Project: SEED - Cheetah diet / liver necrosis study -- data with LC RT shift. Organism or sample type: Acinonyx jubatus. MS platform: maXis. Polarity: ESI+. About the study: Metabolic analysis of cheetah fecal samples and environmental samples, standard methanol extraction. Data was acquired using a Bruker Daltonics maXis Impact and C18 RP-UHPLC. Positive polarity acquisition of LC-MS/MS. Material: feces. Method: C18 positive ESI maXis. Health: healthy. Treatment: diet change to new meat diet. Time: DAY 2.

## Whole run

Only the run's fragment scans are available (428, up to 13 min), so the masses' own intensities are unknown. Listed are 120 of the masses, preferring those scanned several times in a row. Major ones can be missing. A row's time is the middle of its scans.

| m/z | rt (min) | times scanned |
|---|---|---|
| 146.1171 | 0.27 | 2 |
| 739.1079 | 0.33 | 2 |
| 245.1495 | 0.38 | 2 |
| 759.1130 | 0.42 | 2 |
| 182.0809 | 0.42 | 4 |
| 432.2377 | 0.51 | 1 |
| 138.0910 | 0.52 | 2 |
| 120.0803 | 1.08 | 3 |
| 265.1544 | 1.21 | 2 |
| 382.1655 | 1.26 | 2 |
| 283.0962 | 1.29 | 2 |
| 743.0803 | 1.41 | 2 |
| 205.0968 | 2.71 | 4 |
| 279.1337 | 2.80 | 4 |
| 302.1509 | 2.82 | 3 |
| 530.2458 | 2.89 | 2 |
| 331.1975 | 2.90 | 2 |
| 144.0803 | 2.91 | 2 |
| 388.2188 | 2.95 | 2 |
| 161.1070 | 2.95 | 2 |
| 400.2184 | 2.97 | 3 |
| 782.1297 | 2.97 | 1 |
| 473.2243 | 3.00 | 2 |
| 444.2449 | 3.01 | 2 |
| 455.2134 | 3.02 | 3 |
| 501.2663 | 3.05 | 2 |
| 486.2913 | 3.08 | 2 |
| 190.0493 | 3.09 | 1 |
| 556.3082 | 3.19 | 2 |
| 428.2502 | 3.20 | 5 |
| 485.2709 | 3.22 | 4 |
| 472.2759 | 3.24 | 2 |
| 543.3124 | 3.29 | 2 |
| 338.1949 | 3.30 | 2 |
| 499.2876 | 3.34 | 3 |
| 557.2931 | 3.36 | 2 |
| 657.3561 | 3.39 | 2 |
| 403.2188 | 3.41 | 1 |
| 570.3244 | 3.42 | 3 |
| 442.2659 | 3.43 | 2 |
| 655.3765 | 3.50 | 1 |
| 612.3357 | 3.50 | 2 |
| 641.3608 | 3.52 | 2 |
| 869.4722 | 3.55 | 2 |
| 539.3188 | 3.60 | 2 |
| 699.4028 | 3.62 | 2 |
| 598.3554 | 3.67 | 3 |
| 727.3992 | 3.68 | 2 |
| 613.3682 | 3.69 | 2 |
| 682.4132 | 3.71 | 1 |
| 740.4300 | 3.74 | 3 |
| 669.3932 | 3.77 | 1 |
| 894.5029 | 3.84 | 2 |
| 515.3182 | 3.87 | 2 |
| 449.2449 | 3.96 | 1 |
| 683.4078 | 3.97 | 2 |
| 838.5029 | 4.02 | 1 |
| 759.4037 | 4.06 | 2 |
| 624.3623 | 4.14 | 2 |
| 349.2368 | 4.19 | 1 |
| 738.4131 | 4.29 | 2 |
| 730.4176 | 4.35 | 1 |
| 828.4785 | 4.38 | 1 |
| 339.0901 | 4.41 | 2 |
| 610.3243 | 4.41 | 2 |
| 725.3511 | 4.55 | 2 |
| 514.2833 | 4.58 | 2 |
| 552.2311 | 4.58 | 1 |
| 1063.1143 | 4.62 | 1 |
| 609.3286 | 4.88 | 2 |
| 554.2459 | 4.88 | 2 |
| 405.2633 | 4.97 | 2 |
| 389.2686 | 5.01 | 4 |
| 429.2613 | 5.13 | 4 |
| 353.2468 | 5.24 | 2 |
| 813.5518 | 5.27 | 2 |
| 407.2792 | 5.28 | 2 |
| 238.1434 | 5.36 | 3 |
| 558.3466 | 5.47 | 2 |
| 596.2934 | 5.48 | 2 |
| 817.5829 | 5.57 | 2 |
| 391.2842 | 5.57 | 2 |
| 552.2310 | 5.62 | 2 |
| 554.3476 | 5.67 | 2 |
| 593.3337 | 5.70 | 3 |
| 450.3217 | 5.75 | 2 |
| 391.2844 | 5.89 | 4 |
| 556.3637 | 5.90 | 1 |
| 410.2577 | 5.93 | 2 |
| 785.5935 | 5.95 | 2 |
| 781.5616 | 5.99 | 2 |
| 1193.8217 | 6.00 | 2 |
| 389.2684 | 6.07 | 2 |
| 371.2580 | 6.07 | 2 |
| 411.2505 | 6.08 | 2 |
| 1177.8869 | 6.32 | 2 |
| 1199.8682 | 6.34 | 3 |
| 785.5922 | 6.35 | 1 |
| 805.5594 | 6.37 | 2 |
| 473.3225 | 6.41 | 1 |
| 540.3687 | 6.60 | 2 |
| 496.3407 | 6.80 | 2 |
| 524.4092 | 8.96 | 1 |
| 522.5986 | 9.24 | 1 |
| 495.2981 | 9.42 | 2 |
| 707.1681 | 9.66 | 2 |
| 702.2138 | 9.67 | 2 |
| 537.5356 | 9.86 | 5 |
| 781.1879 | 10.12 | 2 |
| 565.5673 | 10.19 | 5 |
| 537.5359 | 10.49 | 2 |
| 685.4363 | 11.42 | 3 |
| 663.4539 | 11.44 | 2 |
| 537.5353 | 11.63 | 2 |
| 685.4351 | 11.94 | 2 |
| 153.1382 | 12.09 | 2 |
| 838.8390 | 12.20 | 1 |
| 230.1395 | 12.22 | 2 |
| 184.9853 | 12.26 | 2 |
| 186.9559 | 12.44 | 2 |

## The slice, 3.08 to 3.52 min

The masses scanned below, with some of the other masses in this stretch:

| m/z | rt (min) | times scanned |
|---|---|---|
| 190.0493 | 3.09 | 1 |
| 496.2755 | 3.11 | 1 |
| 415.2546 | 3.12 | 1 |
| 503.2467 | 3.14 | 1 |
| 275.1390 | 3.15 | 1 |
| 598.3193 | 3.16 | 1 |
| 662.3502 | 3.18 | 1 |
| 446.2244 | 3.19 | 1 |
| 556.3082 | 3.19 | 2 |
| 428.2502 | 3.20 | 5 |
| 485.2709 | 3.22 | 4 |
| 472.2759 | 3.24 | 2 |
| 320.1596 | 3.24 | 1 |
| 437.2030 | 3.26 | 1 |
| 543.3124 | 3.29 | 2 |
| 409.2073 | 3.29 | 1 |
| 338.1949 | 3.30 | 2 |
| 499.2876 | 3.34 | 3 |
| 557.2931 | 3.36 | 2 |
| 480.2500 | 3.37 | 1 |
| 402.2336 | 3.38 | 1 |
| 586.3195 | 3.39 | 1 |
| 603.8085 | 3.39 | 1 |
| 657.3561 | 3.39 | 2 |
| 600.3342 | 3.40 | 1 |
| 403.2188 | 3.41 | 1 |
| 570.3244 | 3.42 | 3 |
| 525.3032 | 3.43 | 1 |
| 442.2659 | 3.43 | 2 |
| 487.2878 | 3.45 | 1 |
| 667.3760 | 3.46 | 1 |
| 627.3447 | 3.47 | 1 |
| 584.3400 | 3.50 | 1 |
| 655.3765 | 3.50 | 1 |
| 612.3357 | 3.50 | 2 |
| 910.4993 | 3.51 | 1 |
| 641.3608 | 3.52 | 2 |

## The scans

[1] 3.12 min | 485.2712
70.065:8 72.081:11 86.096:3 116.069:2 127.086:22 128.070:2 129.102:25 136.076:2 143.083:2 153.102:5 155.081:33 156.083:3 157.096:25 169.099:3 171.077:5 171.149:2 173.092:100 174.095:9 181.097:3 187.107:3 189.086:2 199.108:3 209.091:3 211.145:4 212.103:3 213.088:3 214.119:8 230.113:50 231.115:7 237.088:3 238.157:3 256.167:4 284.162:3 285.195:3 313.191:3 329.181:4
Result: Ion C21H37N6O7+, likely [M+H]+ of C21H36N6O7; structure open. Confidence 0.94.
Peaks:
- 329.181 C14H25N4O5+
- 230.113 C9H16N3O4+
- 214.119 C9H16N3O3+
- 173.092 C7H13N2O3+
- 157.096 C7H13N2O2+
- 155.081 C7H11N2O2+
- 153.102 C8H13N2O+
- 129.102 C6H13N2O+
- 127.086 C6H11N2O+
- 72.081 C4H10N+
- 70.065 C4H8N+
Possible structures for C21H36N6O7 [M+H]+ (probability):
- CC(C)C(NC(=O)CN)C(=O)NC(C(=O)NCC(=O)N1CCCC1C(=O)NCC(=O)O)C(C)C (in silico) 0.11
- something else 0.89

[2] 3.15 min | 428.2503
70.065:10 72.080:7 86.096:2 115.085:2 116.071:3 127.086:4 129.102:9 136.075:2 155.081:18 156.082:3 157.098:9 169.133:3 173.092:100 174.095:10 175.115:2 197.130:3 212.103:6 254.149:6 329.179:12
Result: Ion C19H34N5O6+, likely [M+H]+ of C19H33N5O6; structure open. Confidence 0.93.
Peaks:
- 254.149 C12H20N3O3+
- 173.092 C7H13N2O3+
- 155.081 C7H11N2O2+
- 129.102 C6H13N2O+
- 127.086 C6H11N2O+
- 72.080 C4H10N+
- 70.065 C4H8N+

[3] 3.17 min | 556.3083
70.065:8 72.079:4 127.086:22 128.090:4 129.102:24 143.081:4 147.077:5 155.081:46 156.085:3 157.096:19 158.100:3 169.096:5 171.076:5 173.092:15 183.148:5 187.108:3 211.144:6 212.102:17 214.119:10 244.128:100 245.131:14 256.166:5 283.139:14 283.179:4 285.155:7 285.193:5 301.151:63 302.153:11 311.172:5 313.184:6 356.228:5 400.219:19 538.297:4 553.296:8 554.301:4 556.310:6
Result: Ion C24H42N7O8+, likely [M+H]+ of C24H41N7O8; structure open. Confidence 0.92. Class: Polypeptides.
Peaks:
- 556.310 C24H42N7O8+ precursor
- 400.219 C17H30N5O6+
- 313.184 C13H29O8+
- 301.151 C12H21N4O5+
- 244.128 C10H18N3O4+
- 214.119 C9H16N3O3+
- 212.102 C9H14N3O3+
- 211.144 C11H19N2O2+
- 183.148 C10H19N2O+
- 173.092 C7H13N2O3+
- 171.076 C7H11N2O3+
- 169.096 C8H13N2O2+
- 157.096 C7H13N2O2+
- 155.081 C7H11N2O2+
- 147.077 C5H11N2O3+
- 129.102 C6H13N2O+
- 127.086 C6H11N2O+
- 70.065 C4H8N+

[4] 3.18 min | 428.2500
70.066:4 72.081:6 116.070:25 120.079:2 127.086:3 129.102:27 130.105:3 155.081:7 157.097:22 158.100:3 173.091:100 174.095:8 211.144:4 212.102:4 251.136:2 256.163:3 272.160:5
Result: Ion C19H34N5O6+, likely [M+H]+ of C19H33N5O6; structure open. Confidence 0.95.
Peaks:
- 272.160 C12H22N3O4+
- 211.144 C11H19N2O2+
- 173.091 C7H13N2O3+
- 157.097 C7H13N2O2+
- 155.081 C7H11N2O2+
- 129.102 C6H13N2O+
- 116.070 C5H10NO2+
- 72.081 C4H10N+
- 70.066 C4H8N+

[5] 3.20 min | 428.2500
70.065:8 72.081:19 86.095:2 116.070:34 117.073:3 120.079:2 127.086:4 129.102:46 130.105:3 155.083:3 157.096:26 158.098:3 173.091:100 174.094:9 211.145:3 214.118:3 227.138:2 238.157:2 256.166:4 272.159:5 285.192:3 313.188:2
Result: Ion C19H34N5O6+, likely [M+H]+ of C19H33N5O6; structure open. Confidence 0.98.
Peaks:
- 272.159 C12H22N3O4+
- 173.091 C7H13N2O3+
- 157.096 C7H13N2O2+
- 129.102 C6H13N2O+
- 116.070 C5H10NO2+
- 72.081 C4H10N+
- 70.065 C4H8N+
Possible structures for C19H33N5O6 [M+H]+ (probability):
- CC(C)C(NC(=O)CN)C(=O)NC(C(=O)NCC(=O)N1CCCC1C(=O)O)C(C)C (in silico) 0.17
- CC(C)C(N)C(=O)NCC(=O)NC(C(=O)NCC(=O)N1CCCC1C(=O)O)C(C)C (in silico) 0.05
- something else 0.78

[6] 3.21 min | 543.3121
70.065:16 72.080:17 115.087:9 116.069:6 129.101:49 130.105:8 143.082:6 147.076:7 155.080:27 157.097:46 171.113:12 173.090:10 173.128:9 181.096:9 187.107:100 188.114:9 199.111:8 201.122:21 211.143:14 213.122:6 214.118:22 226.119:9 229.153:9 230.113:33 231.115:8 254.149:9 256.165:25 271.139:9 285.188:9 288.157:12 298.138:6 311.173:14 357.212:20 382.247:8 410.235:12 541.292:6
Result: Ion C24H43N6O8+, likely [M+H]+ of C24H42N6O8; structure open. Confidence 0.91.
Peaks:
- 382.247 C23H32N3O2+
- 357.212 C16H29N4O5+
- 311.173 C16H25NO5+•
- 298.138 C13H20N3O5+
- 285.188 C8H25N6O5+
- 256.165 C12H22N3O3+
- 254.149 C12H20N3O3+
- 230.113 C9H16N3O4+
- 226.119 C10H16N3O3+
- 214.118 C9H16N3O3+
- 211.143 C11H19N2O2+
- 201.122 C9H17N2O3+
- 199.111 C14H15O+
- 188.114 C6H14N5O2+
- 187.107 C8H15N2O3+
- 181.096 C9H13N2O2+
- 173.128 C8H17N2O2+
- 171.113 C8H15N2O2+
- 157.097 C7H13N2O2+
- 155.080 C7H11N2O2+
- 147.076 C5H11N2O3+
- 129.101 C6H13N2O+
- 115.087 C5H11N2O+
- 72.080 C4H10N+
- 70.065 C4H8N+

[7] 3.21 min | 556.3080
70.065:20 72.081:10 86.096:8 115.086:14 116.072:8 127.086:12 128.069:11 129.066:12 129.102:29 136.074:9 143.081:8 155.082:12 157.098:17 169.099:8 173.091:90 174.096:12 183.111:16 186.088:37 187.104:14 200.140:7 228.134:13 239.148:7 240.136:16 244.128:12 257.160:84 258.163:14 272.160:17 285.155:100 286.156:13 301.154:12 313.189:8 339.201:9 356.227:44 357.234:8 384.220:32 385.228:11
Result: Ion C24H42N7O8+, likely [M+H]+ of C24H41N7O8; structure open. This scan alone may not settle the call. Confidence 0.82.
Peaks:
- 385.228 C14H33N4O8+
- 384.220 C12H30N7O7+
- 357.234 C13H33N4O7+
- 301.154 C17H21N2O3+
- 257.160 C11H21N4O3+
- 244.128 C10H18N3O4+
- 228.134 C10H18N3O3+
- 186.088 C7H12N3O3+
- 173.091 C7H13N2O3+
- 157.098 C7H13N2O2+
- 155.082 C7H11N2O2+
- 143.081 C6H11N2O2+
- 129.102 C6H13N2O+
- 129.066 C5H9N2O2+
- 127.086 C6H11N2O+
- 115.086 C5H11N2O+
- 86.096 C5H12N+
- 72.081 C4H10N+
- 70.065 C4H8N+

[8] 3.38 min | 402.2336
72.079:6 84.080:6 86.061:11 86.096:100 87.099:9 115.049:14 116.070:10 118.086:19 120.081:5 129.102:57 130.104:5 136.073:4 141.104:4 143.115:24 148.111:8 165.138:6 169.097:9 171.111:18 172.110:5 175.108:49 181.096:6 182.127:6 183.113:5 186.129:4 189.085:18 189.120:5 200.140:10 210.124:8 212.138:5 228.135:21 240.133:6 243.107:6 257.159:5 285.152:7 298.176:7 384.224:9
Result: Ion C17H32N5O6+, likely [M+H]+ of C17H31N5O6; structure open. This scan alone may not settle the call. Confidence 0.82.
Peaks:
- 384.224 C17H30N5O5+
- 298.176 C14H24N3O4+
- 257.159 C11H21N4O3+
- 243.107 C9H15N4O4+
- 240.133 C11H18N3O3+
- 212.138 C10H18N3O2+
- 210.124 C10H16N3O2+
- 183.113 C9H15N2O2+
- 182.127 C9H16N3O+
- 181.096 C9H13N2O2+
- 175.108 C7H15N2O3+
- 169.097 C8H13N2O2+
- 165.138 C10H17N2+
- 148.111 C10H14N+
- 129.102 C6H13N2O+
- 120.081 C8H10N+
- 118.086 C5H12NO2+
- 116.070 C5H10NO2+
- 115.049 C4H7N2O2+
- 86.096 C5H12N+
- 84.080 C5H10N+
Possible structures for C17H31N5O6 [M+H]+ (probability):
- CC(C)CC(NC(=O)CNC(=O)CNC(=O)C(NC(=O)CN)C(C)C)C(=O)O (in silico) 0.15
- something else 0.85

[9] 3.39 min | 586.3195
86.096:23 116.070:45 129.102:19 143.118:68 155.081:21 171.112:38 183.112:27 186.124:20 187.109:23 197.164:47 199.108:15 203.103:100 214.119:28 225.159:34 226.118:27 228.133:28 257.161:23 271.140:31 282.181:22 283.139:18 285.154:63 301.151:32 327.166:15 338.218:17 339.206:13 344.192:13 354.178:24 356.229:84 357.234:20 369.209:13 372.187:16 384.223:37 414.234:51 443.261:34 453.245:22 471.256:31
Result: Ion C25H44N7O9+, likely [M+H]+ of C25H43N7O9; structure open. Confidence 0.76.
Peaks:
- 414.234 C18H32N5O6+
- 372.187 C15H26N5O6+
- 301.151 C12H21N4O5+
- 282.181 C14H24N3O3+
- 271.140 C11H19N4O4+
- 257.161 C11H21N4O3+
- 228.133 C10H18N3O3+
- 226.118 C10H16N3O3+
- 225.159 C12H21N2O2+
- 214.119 C9H16N3O3+
- 199.108 C9H15N2O3+
- 197.164 C11H21N2O+
- 186.124 C8H16N3O2+
- 183.112 C9H15N2O2+
- 171.112 C8H15N2O2+
- 155.081 C7H11N2O2+
- 143.118 C7H15N2O+
- 129.102 C6H13N2O+
- 116.070 C5H10NO2+
- 86.096 C5H12N+

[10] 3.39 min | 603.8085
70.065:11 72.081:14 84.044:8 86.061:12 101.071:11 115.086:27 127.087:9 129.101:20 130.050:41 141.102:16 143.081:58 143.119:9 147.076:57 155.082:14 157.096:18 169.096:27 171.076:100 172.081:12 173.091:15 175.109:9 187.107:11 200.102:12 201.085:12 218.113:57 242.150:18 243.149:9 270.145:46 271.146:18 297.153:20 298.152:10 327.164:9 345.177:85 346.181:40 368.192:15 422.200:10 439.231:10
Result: By mass alone: 173.091 C7H13N2O3+, 147.076 C5H11N2O3+, 143.081 C6H11N2O2+, 130.050 C5H8NO3+, 127.087 C6H11N2O+, 115.086 C5H11N2O+, 101.071 C4H9N2O+, 84.044 C4H6NO+, 72.081 C4H10N+, 70.065 C4H8N+.

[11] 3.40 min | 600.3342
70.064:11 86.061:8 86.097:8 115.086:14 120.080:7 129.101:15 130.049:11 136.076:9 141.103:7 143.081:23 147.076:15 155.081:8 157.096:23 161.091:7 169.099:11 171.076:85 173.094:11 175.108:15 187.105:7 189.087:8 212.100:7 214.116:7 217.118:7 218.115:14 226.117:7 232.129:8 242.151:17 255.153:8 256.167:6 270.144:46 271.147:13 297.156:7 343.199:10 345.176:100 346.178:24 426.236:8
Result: Best ion formula, uncertain: C26H46N7O9+. This scan alone may not settle the call. Confidence 0.52.
Peaks:
- 345.176 C14H25N4O6+
- 297.156 C13H21N4O4+
- 226.117 C10H16N3O3+
- 218.115 C9H12N7+
- 217.118 C9H17N2O4+
- 175.108 C7H15N2O3+
- 173.094 C10H11N3+•
- 171.076 C7H11N2O3+
- 161.091 C6H13N2O3+
- 157.096 C7H13N2O2+
- 155.081 C7H11N2O2+
- 147.076 C5H11N2O3+
- 143.081 C6H11N2O2+
- 136.076 C8H10NO+
- 130.049 C5H8NO3+
- 129.101 C6H13N2O+
- 120.080 C8H10N+
- 115.086 C5H11N2O+
- 86.061 C4H8NO+
- 70.064 C4H8N+

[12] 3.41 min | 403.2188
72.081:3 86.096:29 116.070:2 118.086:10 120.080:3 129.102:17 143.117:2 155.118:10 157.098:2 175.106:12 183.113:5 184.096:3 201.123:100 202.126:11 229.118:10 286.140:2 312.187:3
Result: Ion C17H31N4O7+, likely [M+H]+ of C17H30N4O7; structure open. Confidence 0.98. Class: Polypeptides.
Peaks:
- 229.118 C10H17N2O4+
- 201.123 C9H17N2O3+
- 183.113 C9H15N2O2+
- 175.106 C7H15N2O3+
- 155.118 C8H15N2O+
- 129.102 C6H13N2O+
- 118.086 C5H12NO2+
- 86.096 C5H12N+
Possible structures for C17H30N4O7 [M+H]+ (probability):
- CC(C)CC(NC(=O)C(N)CC(=O)O)C(=O)NCC(=O)NC(C(=O)O)C(C)C (in silico) 0.05
- CCC(C)C(NC(=O)C(N)CC(=O)O)C(=O)NCC(=O)NC(C(=O)O)C(C)C (in silico) 0.05
- something else 0.90

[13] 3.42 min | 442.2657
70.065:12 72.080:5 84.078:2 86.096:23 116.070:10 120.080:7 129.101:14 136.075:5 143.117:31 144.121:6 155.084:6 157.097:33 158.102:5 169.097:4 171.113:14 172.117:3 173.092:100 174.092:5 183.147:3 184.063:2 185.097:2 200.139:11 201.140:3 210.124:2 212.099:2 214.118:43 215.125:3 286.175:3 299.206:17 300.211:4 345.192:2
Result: Ion C20H36N5O6+, likely [M+H]+ of C20H35N5O6; structure open. Confidence 0.95.
Peaks:
- 299.206 C14H27N4O3+
- 214.118 C9H16N3O3+
- 200.139 C9H18N3O2+
- 173.092 C7H13N2O3+
- 171.113 C8H15N2O2+
- 169.097 C8H13N2O2+
- 157.097 C7H13N2O2+
- 143.117 C7H15N2O+
- 136.075 C8H10NO+
- 129.101 C6H13N2O+
- 120.080 C8H10N+
- 116.070 C5H10NO2+
- 86.096 C5H12N+
- 72.080 C4H10N+
- 70.065 C4H8N+

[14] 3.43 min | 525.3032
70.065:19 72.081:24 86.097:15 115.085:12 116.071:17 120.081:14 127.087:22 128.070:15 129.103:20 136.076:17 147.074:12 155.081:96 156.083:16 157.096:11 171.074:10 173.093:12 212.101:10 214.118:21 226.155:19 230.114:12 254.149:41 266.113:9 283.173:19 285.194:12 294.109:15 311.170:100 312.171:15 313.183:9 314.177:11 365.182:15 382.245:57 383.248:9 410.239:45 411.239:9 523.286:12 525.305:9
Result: By mass alone: 127.087 C6H11N2O+, 120.081 C8H10N+, 86.097 C5H12N+, 72.081 C4H10N+, 70.065 C4H8N+.

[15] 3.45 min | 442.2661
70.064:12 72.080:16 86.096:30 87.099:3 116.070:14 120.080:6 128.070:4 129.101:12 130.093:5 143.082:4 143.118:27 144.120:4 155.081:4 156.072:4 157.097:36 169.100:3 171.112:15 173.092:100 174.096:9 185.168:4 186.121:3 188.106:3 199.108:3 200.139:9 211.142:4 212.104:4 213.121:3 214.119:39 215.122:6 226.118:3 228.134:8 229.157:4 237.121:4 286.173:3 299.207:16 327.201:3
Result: Ion C20H36N5O6+, likely [M+H]+ of C20H35N5O6; structure open. Confidence 0.94. Class: Polypeptides.
Peaks:
- 299.207 C14H27N4O3+
- 228.134 C10H18N3O3+
- 214.119 C9H16N3O3+
- 200.139 C9H18N3O2+
- 173.092 C7H13N2O3+
- 171.112 C8H15N2O2+
- 157.097 C7H13N2O2+
- 143.118 C7H15N2O+
- 120.080 C8H10N+
- 116.070 C5H10NO2+
- 86.096 C5H12N+
- 72.080 C4H10N+
- 70.064 C4H8N+

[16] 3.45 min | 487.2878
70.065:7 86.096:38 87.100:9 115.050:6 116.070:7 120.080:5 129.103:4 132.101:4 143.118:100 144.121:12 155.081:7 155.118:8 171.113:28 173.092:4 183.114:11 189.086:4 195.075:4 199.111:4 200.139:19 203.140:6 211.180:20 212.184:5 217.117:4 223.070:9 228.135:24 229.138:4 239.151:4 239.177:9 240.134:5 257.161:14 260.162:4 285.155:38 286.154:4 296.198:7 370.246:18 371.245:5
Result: Ion C21H39N6O7+, likely [M+H]+ of C21H38N6O7; structure open. Confidence 0.87.
Peaks:
- 285.155 C12H21N4O4+
- 257.161 C11H21N4O3+
- 240.134 C11H18N3O3+
- 228.135 C10H18N3O3+
- 223.070 C10H11N2O4+
- 217.117 C9H17N2O4+
- 211.180 C12H23N2O+
- 200.139 C9H18N3O2+
- 171.113 C8H15N2O2+
- 155.118 C8H15N2O+
- 155.081 C7H11N2O2+
- 143.118 C7H15N2O+
- 132.101 C6H14NO2+
- 120.080 C8H10N+
- 116.070 C5H10NO2+
- 115.050 C4H7N2O2+
- 86.096 C5H12N+
- 70.065 C4H8N+

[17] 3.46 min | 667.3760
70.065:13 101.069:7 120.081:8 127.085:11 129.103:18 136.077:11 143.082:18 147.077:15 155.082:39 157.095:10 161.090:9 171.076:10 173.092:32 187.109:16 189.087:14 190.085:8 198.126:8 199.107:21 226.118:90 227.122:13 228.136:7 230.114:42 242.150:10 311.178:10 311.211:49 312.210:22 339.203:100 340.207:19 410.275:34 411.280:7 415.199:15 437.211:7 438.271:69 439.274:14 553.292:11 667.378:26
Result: By mass alone: 173.092 C7H13N2O3+, 171.076 C7H11N2O3+, 120.081 C8H10N+, 70.065 C4H8N+.

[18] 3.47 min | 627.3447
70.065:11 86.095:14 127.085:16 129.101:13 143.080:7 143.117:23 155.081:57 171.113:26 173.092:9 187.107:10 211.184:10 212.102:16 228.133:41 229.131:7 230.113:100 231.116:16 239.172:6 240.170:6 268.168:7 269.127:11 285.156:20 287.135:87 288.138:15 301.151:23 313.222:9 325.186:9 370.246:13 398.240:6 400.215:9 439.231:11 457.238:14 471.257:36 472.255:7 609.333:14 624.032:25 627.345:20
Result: Neutral losses: H2O to 609.333. By mass alone: 173.092 C7H13N2O3+, 70.065 C4H8N+.

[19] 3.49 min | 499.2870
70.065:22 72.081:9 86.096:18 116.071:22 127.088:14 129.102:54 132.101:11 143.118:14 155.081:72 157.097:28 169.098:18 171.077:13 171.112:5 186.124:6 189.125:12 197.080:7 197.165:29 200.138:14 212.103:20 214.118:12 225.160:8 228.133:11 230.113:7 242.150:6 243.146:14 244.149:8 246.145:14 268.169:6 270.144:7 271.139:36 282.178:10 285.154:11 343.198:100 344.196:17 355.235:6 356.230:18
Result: Ion C22H39N6O7+, likely [M+H]+ of C22H38N6O7; structure open. This scan alone may not settle the call. Confidence 0.90.
Peaks:
- 344.196 C19H26N3O3+
- 343.198 C15H27N4O5+
- 285.154 C12H21N4O4+
- 271.139 C11H19N4O4+
- 270.144 C12H20N3O4+
- 268.169 C18H22NO+
- 246.145 C10H20N3O4+
- 242.150 C11H20N3O3+
- 230.113 C9H16N3O4+
- 225.160 C12H21N2O2+
- 214.118 C9H16N3O3+
- 212.103 C9H14N3O3+
- 200.138 C9H18N3O2+
- 197.165 C11H21N2O+
- 197.080 C10H13O4+
- 189.125 C11H15N3+•
- 186.124 C8H16N3O2+
- 171.112 C8H15N2O2+
- 171.077 C7H11N2O3+
- 169.098 C8H13N2O2+
- 157.097 C7H13N2O2+
- 155.081 C7H11N2O2+
- 143.118 C7H15N2O+
- 132.101 C6H14NO2+
- 129.102 C6H13N2O+
- 116.071 C5H10NO2+
- 86.096 C5H12N+
- 72.081 C4H10N+
- 70.065 C4H8N+

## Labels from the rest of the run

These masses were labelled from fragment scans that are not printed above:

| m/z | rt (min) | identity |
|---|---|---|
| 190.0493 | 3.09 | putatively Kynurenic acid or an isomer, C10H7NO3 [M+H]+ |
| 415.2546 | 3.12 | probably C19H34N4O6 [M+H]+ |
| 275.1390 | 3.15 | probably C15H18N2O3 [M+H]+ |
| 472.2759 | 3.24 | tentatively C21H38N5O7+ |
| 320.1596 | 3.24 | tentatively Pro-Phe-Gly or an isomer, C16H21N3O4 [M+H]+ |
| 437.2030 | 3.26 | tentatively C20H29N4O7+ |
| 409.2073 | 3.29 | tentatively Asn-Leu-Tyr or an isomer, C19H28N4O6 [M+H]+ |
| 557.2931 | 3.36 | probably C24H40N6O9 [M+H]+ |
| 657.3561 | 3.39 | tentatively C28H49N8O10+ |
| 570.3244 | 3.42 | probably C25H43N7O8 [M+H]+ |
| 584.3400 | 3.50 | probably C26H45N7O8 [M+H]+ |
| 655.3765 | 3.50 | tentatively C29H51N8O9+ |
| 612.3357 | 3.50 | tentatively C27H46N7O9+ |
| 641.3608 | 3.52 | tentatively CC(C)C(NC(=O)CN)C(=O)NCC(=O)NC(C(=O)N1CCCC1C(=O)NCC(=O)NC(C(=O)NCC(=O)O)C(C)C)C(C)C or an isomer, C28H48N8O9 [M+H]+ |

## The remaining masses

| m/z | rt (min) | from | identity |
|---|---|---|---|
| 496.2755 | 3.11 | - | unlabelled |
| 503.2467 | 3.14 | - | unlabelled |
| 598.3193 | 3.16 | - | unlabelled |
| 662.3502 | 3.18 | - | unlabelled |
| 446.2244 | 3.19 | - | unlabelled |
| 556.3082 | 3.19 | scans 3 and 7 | probably C24H41N7O8 [M+H]+ |
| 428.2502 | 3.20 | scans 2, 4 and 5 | probably C19H33N5O6 [M+H]+ |
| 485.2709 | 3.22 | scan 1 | probably C21H36N6O7 [M+H]+ |
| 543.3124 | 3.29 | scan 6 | probably C24H42N6O8 [M+H]+ |
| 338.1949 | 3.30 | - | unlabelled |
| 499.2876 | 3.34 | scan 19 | probably C22H38N6O7 [M+H]+ |
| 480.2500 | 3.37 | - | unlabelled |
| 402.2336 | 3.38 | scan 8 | probably C17H31N5O6 [M+H]+ |
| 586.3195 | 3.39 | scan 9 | probably C25H43N7O9 [M+H]+ |
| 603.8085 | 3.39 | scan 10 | unlabelled |
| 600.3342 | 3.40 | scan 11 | tentatively C26H46N7O9+ |
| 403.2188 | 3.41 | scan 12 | probably C17H30N4O7 [M+H]+ |
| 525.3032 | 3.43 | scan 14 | unlabelled |
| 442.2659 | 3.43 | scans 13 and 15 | probably C20H35N5O6 [M+H]+ |
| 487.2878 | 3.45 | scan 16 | probably C21H38N6O7 [M+H]+ |
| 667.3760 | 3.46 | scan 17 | unlabelled |
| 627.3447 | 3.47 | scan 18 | unlabelled |
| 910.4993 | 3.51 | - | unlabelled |